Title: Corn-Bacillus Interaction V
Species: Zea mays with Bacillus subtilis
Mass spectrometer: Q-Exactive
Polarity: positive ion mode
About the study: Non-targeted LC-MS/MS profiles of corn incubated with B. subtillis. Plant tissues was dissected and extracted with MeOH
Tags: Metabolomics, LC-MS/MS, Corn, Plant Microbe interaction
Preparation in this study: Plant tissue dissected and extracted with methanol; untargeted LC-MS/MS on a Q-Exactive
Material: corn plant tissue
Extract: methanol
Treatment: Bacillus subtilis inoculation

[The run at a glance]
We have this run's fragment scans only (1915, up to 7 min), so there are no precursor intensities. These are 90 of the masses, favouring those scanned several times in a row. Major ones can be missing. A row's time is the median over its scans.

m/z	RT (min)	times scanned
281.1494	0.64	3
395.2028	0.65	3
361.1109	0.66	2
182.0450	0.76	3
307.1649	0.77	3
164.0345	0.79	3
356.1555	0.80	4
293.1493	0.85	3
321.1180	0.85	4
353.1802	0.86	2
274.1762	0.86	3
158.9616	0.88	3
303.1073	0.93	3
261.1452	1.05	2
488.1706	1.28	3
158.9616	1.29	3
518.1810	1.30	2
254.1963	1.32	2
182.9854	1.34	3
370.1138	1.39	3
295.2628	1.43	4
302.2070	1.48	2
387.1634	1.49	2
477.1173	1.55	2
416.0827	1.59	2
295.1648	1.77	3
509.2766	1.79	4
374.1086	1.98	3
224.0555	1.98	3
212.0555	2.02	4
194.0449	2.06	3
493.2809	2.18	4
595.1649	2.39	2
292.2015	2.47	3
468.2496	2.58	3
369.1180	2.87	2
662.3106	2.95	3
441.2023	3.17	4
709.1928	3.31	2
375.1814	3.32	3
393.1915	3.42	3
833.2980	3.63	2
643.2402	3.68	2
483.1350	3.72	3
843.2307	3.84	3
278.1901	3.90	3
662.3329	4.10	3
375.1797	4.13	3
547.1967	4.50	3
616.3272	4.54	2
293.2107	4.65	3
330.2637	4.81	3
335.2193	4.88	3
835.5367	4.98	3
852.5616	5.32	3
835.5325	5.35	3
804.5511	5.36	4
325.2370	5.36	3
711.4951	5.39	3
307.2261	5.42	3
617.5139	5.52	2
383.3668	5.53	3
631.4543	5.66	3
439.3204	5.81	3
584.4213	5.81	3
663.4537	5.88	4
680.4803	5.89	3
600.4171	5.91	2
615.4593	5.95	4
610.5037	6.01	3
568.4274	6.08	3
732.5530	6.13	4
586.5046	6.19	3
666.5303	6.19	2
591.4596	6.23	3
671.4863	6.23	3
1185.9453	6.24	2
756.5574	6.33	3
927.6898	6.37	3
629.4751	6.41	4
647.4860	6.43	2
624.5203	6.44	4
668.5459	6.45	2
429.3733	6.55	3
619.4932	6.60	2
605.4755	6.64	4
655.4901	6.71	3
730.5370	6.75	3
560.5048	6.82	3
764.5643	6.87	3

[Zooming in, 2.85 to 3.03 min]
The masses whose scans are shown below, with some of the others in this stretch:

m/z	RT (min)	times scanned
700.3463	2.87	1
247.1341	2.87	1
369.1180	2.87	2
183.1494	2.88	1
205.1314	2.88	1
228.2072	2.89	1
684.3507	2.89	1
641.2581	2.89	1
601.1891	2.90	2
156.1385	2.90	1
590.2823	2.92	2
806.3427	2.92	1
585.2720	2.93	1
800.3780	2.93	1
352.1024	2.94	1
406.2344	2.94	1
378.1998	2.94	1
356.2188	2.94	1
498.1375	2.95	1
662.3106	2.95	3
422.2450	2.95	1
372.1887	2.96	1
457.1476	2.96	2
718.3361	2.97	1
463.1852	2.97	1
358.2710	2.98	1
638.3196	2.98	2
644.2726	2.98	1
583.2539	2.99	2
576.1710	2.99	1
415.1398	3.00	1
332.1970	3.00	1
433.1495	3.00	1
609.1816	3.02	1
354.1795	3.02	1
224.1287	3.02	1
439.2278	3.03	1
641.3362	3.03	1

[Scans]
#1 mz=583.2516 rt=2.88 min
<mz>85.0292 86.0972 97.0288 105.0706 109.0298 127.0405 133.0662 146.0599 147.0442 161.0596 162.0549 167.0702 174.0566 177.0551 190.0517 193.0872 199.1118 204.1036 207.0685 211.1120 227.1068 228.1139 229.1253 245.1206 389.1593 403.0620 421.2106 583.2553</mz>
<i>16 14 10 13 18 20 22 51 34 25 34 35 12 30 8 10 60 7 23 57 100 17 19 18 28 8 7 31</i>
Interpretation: Low-mass fragments fit 105.0706 C8H9+, 97.0288 C5H5O2+, 86.0972 C5H12N+, 85.0292 C4H5O2+.

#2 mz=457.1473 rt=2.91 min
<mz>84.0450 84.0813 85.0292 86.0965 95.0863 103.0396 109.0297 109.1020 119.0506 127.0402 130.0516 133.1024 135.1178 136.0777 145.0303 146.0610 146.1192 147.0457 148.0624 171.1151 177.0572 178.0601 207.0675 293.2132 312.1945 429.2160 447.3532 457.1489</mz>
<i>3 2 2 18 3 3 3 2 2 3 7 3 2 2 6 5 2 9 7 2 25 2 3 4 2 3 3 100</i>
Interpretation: Low-mass fragments fit 135.1178 C10H15+, 109.1020 C8H13+, 103.0396 C4H7O3+, 95.0863 C7H11+, 86.0965 C5H12N+, 85.0292 C4H5O2+, 84.0813 C5H10N+, 84.0450 C4H6NO+. Possible markers: 86.0965 (leucine or isoleucine immonium).

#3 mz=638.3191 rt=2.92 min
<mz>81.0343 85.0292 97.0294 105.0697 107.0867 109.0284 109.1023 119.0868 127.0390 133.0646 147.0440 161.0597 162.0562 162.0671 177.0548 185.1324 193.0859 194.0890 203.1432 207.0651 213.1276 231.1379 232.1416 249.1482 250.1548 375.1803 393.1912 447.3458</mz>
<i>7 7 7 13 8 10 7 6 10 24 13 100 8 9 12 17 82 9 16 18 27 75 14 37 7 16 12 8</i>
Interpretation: Low-mass fragments fit 109.1023 C8H13+, 105.0697 C8H9+, 97.0294 C5H5O2+, 85.0292 C4H5O2+, 81.0343 C5H5O+.

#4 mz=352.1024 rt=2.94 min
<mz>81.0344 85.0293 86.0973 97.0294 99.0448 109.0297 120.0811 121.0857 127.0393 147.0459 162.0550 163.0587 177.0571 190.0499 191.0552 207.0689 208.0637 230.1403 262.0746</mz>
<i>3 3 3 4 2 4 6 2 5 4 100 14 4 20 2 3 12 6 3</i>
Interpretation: Losses from the precursor: C6H10O5 to 190.0499. Low-mass fragments fit 120.0811 C8H10N+.

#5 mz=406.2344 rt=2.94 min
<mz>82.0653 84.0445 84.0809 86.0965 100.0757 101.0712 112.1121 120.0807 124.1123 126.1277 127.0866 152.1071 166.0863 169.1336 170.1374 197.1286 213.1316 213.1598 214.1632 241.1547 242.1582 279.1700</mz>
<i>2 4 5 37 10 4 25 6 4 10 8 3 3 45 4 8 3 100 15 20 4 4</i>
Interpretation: C21H32N3O5+; most likely C21H31N3O5 as [M+H]+. No structure assigned. Confidence 0.95.
Peak assignments:
84.0445 C4H6NO+
84.0809 C5H10N+
86.0965 C5H12N+
100.0757 C5H10NO+
101.0712 C4H9N2O+
112.1121 C7H14N+
120.0807 C8H10N+
126.1277 C8H16N+
127.0866 C6H11N2O+
169.1336 C9H17N2O+
197.1286 C10H17N2O2+
213.1598 C11H21N2O2+
241.1547 C12H21N2O3+
279.1700 C15H23N2O3+

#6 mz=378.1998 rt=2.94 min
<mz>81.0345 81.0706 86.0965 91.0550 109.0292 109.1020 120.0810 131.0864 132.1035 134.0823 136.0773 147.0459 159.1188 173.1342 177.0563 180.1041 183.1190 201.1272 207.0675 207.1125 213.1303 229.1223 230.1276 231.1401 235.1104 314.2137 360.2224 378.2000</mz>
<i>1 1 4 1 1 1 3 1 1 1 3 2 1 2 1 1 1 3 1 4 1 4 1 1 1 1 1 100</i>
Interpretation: Low-mass fragments fit 131.0864 C10H11+, 120.0810 C8H10N+, 109.1020 C8H13+, 109.0292 C6H5O2+, 91.0550 C7H7+, 86.0965 C5H12N+, 81.0706 C6H9+, 81.0345 C5H5O+. Possible markers: 120.0810 (phenylalanine immonium), 86.0965 (leucine or isoleucine immonium).

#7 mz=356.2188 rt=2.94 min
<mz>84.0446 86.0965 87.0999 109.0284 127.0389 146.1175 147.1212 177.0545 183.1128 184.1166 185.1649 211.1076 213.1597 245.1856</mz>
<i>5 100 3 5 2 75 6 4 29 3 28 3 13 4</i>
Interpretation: Tentative composition C17H30N3O5+. Confidence 0.61.
Peak assignments:
84.0446 C4H6NO+
86.0965 C5H12N+
109.0284 C6H5O2+
146.1175 C7H16NO2+
177.0545 C10H9O3+
183.1128 C9H15N2O2+
185.1649 C10H21N2O+
213.1597 C11H21N2O2+
Structure candidates for C17H29N3O5 [M+H]+, most likely first:
CCC(C)C(NC(=O)C(NC(=O)C1CCC(=O)N1)C(C)C)C(=O)OC (in silico) 6%
COC(=O)C(CC(C)C)NC(=O)C(NC(=O)C1CCC(=O)N1)C(C)C (in silico) 4%
not listed 90%

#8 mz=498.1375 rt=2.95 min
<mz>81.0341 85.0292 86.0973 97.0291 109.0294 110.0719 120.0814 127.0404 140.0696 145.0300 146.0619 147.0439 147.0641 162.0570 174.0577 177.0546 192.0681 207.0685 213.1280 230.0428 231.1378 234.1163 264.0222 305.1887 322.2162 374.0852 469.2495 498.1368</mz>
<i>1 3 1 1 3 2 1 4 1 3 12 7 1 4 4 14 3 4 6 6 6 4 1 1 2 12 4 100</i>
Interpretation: Low-mass fragments fit 120.0814 C8H10N+, 109.0294 C6H5O2+, 97.0291 C5H5O2+, 86.0973 C5H12N+, 85.0292 C4H5O2+, 81.0341 C5H5O+.

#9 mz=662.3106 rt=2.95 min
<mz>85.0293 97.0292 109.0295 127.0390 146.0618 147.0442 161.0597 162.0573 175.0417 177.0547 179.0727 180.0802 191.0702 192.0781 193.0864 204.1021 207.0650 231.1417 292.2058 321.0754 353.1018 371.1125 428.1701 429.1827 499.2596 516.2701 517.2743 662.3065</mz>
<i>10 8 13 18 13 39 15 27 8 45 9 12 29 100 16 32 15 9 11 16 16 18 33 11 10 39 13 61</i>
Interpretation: Low-mass fragments fit 109.0295 C6H5O2+, 97.0292 C5H5O2+, 85.0293 C4H5O2+.

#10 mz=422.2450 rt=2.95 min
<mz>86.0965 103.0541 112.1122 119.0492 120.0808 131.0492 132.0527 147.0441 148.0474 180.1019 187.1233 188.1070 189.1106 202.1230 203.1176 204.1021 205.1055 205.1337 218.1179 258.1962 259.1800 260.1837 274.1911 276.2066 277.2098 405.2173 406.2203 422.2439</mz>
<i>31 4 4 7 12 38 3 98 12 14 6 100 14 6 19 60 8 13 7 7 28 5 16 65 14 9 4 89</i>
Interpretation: The ion is C25H32N3O3+. Confidence 0.99.
Peak assignments:
86.0965 C5H12N+
112.1122 C7H14N+
119.0492 C8H7O+
120.0808 C8H10N+
131.0492 C9H7O+
147.0441 C9H7O2+
180.1019 C10H14NO2+
187.1233 C12H15N2+
188.1070 C12H14NO+
202.1230 C13H16NO+
203.1176 C12H15N2O+
204.1021 C12H14NO2+
205.1337 C12H17N2O+
218.1179 C13H16NO2+
258.1962 C16H24N3+
259.1800 C16H23N2O+
274.1911 C16H24N3O+
276.2066 C16H26N3O+
405.2173 C25H29N2O3+
422.2439 C25H32N3O3+ (precursor)

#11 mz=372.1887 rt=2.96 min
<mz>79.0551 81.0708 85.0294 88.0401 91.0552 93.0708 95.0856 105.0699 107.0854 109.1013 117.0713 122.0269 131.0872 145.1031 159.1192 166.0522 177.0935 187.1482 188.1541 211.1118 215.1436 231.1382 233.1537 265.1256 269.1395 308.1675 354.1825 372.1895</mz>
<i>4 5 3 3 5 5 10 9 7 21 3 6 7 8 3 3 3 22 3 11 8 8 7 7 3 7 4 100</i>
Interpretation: C18H27N3NaO4+; most likely C18H27N3O4 as [M+Na]+. No structure assigned. Another ion of the same compound would help confirm this. Confidence 0.83.
Peak assignments:
79.0551 C6H7+
81.0708 C6H9+
85.0294 C4H5O2+
88.0401 C3H6NO2+
91.0552 C7H7+
93.0708 C7H9+
95.0856 C7H11+
105.0699 C8H9+
107.0854 C8H11+
109.1013 C8H13+
166.0522 C11H6N2+•
187.1482 C14H19+
211.1118 C15H15O+
215.1436 C15H19O+
231.1382 C15H19O2+
233.1537 C15H21O2+
372.1895 C18H27N3NaO4+ (precursor)

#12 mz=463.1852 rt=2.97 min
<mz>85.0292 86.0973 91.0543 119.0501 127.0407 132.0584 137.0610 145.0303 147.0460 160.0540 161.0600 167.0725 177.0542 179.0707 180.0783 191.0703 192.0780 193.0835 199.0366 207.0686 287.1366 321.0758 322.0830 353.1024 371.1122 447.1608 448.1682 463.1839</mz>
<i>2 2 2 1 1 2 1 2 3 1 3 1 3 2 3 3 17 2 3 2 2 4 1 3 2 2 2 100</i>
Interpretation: [M+Na]+ of C24H28N2O6, probably Diferuloyl putrescine, COc1cc(C=CC(=O)NCCCCNC(=O)C=Cc2ccc(O)c(OC)c2)ccc1O. Another ion of the same compound would help confirm this. Confidence 0.87.
Peak assignments:
85.0292 C4H5O2+
86.0973 C5H12N+
91.0543 C7H7+ benzyl/tropylium
119.0501 C8H7O+
161.0600 C10H9O2+
177.0542 C10H9O3+ feruloyl acylium
179.0707 C10H11O3+ (*C(=O)C=Cc1ccc(O)c(OC)c1)
180.0783 C11H11NNa+
191.0703 C11H11O3+
192.0780 C12H11NNa+
199.0366 C10H8NaO3+
207.0686 C14H9NO+•
287.1366 C14H20N2NaO3+
321.0758 C19H13O5+
353.1024 C20H17O6+
463.1839 C24H28N2NaO6+ (precursor)

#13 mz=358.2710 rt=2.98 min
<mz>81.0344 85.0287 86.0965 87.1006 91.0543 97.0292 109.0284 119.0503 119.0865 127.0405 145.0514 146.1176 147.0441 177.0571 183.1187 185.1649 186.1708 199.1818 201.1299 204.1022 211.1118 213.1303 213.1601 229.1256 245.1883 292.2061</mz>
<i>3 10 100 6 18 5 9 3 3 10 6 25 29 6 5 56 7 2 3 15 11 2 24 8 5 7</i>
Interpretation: C18H36N3O4+; most likely C18H35N3O4 as [M+H]+. No structure assigned. Confidence 0.98. Likely class: Polypeptides.
Peak assignments:
85.0287 C4H5O2+
86.0965 C5H12N+
91.0543 C7H7+
97.0292 C5H5O2+
109.0284 C6H5O2+
146.1176 C7H16NO2+
147.0441 C9H7O2+
185.1649 C10H21N2O+
213.1601 C11H21N2O2+

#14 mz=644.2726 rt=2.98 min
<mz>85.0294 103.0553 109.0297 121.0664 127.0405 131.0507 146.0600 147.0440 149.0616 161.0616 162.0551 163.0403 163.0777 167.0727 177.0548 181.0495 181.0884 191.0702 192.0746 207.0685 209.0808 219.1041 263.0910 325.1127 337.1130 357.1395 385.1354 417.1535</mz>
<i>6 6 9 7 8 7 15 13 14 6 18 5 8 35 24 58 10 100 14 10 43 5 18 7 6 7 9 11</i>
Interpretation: Tentative composition C33H42NO12+. Confidence 0.75.
Peak assignments:
85.0294 C4H5O2+
103.0553 C8H7+
147.0440 C9H7O2+
162.0551 C9H8NO2+
167.0727 C12H9N+•
177.0548 C10H9O3+
181.0495 C9H9O4+
191.0702 C11H11O3+
209.0808 C11H13O4+
263.0910 C14H15O5+
325.1127 C12H21O10+
337.1130 C13H21O10+
357.1395 C13H25O11+
385.1354 C14H25O12+
417.1535 C22H25O8+

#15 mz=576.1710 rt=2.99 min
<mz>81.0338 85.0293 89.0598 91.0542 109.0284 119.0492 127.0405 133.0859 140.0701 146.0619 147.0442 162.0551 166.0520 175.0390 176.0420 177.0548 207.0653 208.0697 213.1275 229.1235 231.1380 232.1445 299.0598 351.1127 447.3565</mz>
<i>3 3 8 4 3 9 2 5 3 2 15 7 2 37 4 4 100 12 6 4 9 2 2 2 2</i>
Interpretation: The ion is C27H30NO13+. Confidence 0.97.
Peak assignments:
89.0598 C4H9O2+
119.0492 C8H7O+
133.0859 C6H13O3+
147.0442 C9H7O2+
162.0551 C9H8NO2+
175.0390 C10H7O3+
207.0653 C11H11O4+
213.1275 C15H17O+
231.1380 C15H19O2+

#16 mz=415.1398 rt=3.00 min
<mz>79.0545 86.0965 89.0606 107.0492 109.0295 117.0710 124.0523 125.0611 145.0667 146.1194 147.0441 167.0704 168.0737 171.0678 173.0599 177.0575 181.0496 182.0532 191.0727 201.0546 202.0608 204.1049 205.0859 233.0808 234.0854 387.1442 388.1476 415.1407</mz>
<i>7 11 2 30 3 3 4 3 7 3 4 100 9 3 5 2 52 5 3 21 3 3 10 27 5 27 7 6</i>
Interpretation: Losses from the precursor: CO to 387.1442. Low-mass fragments fit 86.0965 C5H12N+, 79.0545 C6H7+.

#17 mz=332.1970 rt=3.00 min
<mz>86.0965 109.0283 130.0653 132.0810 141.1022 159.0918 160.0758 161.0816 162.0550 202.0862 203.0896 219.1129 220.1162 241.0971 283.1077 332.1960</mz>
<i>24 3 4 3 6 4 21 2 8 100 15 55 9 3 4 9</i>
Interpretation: [M+H]+ of C18H25N3O3; a weak lead is COC(=O)C(Cc1c[nH]c2ccccc12)NC(=O)C(N)CC(C)C or something close to it. Confidence 0.59.
Peak assignments:
86.0965 C5H12N+
130.0653 C9H8N+
141.1022 C7H13N2O+
159.0918 C10H11N2+
160.0758 C10H10NO+
162.0550 C9H8NO2+
202.0862 C12H12NO2+
219.1129 C12H15N2O2+
332.1960 C18H26N3O3+ (precursor)

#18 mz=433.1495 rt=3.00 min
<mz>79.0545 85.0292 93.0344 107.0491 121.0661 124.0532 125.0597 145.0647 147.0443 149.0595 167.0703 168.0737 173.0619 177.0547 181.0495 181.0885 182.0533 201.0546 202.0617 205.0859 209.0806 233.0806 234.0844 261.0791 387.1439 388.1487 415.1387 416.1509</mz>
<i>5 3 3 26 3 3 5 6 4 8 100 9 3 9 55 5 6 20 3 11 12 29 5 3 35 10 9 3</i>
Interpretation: C22H25O9+; most likely C22H24O9 as [M+H]+. No structure assigned. Confidence 0.95.
Peak assignments:
79.0545 C6H7+
107.0491 C7H7O+
125.0597 C7H9O2+
145.0647 C10H9O+
149.0595 C9H9O2+
167.0703 C9H11O3+
177.0547 C10H9O3+
181.0495 C9H9O4+
201.0546 C12H9O3+
205.0859 C12H13O3+
209.0806 C11H13O4+
233.0806 C13H13O4+
387.1439 C21H23O7+
415.1387 C22H23O8+
Structure candidates for C22H24O9 [M+H]+, most likely first:
COc1cc(CC2C(=O)OCC2C(=O)c2cc(OC)c(O)c(OC)c2)cc(OC)c1O (in silico) 8%
COc1cc(C2OC(=O)C3C(c4cc(OC)c(O)c(OC)c4)OCC23)cc(OC)c1O (in silico) 4%
COc1cc(CC2COC(=O)C2C(=O)c2cc(OC)c(O)c(OC)c2)cc(OC)c1O (in silico) 3%
not listed 85%

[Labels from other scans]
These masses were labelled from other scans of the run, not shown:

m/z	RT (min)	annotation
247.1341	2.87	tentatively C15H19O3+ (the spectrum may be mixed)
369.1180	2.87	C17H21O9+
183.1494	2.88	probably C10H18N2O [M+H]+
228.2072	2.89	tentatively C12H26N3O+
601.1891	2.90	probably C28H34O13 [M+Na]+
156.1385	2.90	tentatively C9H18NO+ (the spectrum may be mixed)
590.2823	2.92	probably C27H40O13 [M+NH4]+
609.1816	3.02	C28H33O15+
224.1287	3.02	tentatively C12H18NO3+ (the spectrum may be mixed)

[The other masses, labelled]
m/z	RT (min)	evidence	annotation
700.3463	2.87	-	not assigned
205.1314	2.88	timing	probably [M+Na]+ of the molecule that gives 183.1494 (C10H18N2O)
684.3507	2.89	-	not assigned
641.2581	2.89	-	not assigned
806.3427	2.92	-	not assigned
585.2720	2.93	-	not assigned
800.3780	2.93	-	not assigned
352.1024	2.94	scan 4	not assigned
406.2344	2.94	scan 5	probably C21H31N3O5 [M+H]+
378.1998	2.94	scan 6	not assigned
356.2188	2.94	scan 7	tentatively C17H30N3O5+
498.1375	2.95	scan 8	not assigned
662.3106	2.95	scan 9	not assigned
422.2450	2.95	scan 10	C25H32N3O3+
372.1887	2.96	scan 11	probably C18H27N3O4 [M+Na]+
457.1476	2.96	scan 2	not assigned
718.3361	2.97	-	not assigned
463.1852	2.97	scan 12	likely Diferuloyl putrescine, C24H28N2O6 [M+Na]+
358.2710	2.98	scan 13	probably C18H35N3O4 [M+H]+
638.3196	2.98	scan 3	not assigned
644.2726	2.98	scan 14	tentatively C33H42NO12+
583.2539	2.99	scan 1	not assigned
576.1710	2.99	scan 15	C27H30NO13+
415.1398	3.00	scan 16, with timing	probably [M+H-H2O]+ of the molecule that gives 433.1495 (C22H24O9)
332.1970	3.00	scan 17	tentatively COC(=O)C(Cc1c[nH]c2ccccc12)NC(=O)C(N)CC(C)C or an isomer, C18H25N3O3 [M+H]+
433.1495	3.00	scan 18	probably C22H24O9 [M+H]+
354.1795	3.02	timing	probably [M+Na]+ of the molecule that gives 332.1970 (tentatively COC(=O)C(Cc1c[nH]c2ccccc12)NC(=O)C(N)CC(C)C or an isomer)
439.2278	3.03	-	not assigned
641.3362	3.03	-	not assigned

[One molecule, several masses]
- At 2.88 min, 2 masses probably come from one molecule, C10H18N2O: 183.1494 [M+H]+ and 205.1314 [M+Na]+.
- At 3.00 min, 2 masses probably come from one molecule, tentatively COC(=O)C(Cc1c[nH]c2ccccc12)NC(=O)C(N)CC(C)C or an isomer (C18H25N3O3): 332.1970 [M+H]+ and 354.1795 [M+Na]+.
- At 3.00 min, 2 masses probably come from one molecule, C22H24O9: 433.1495 [M+H]+ and 415.1398 [M+H-H2O]+.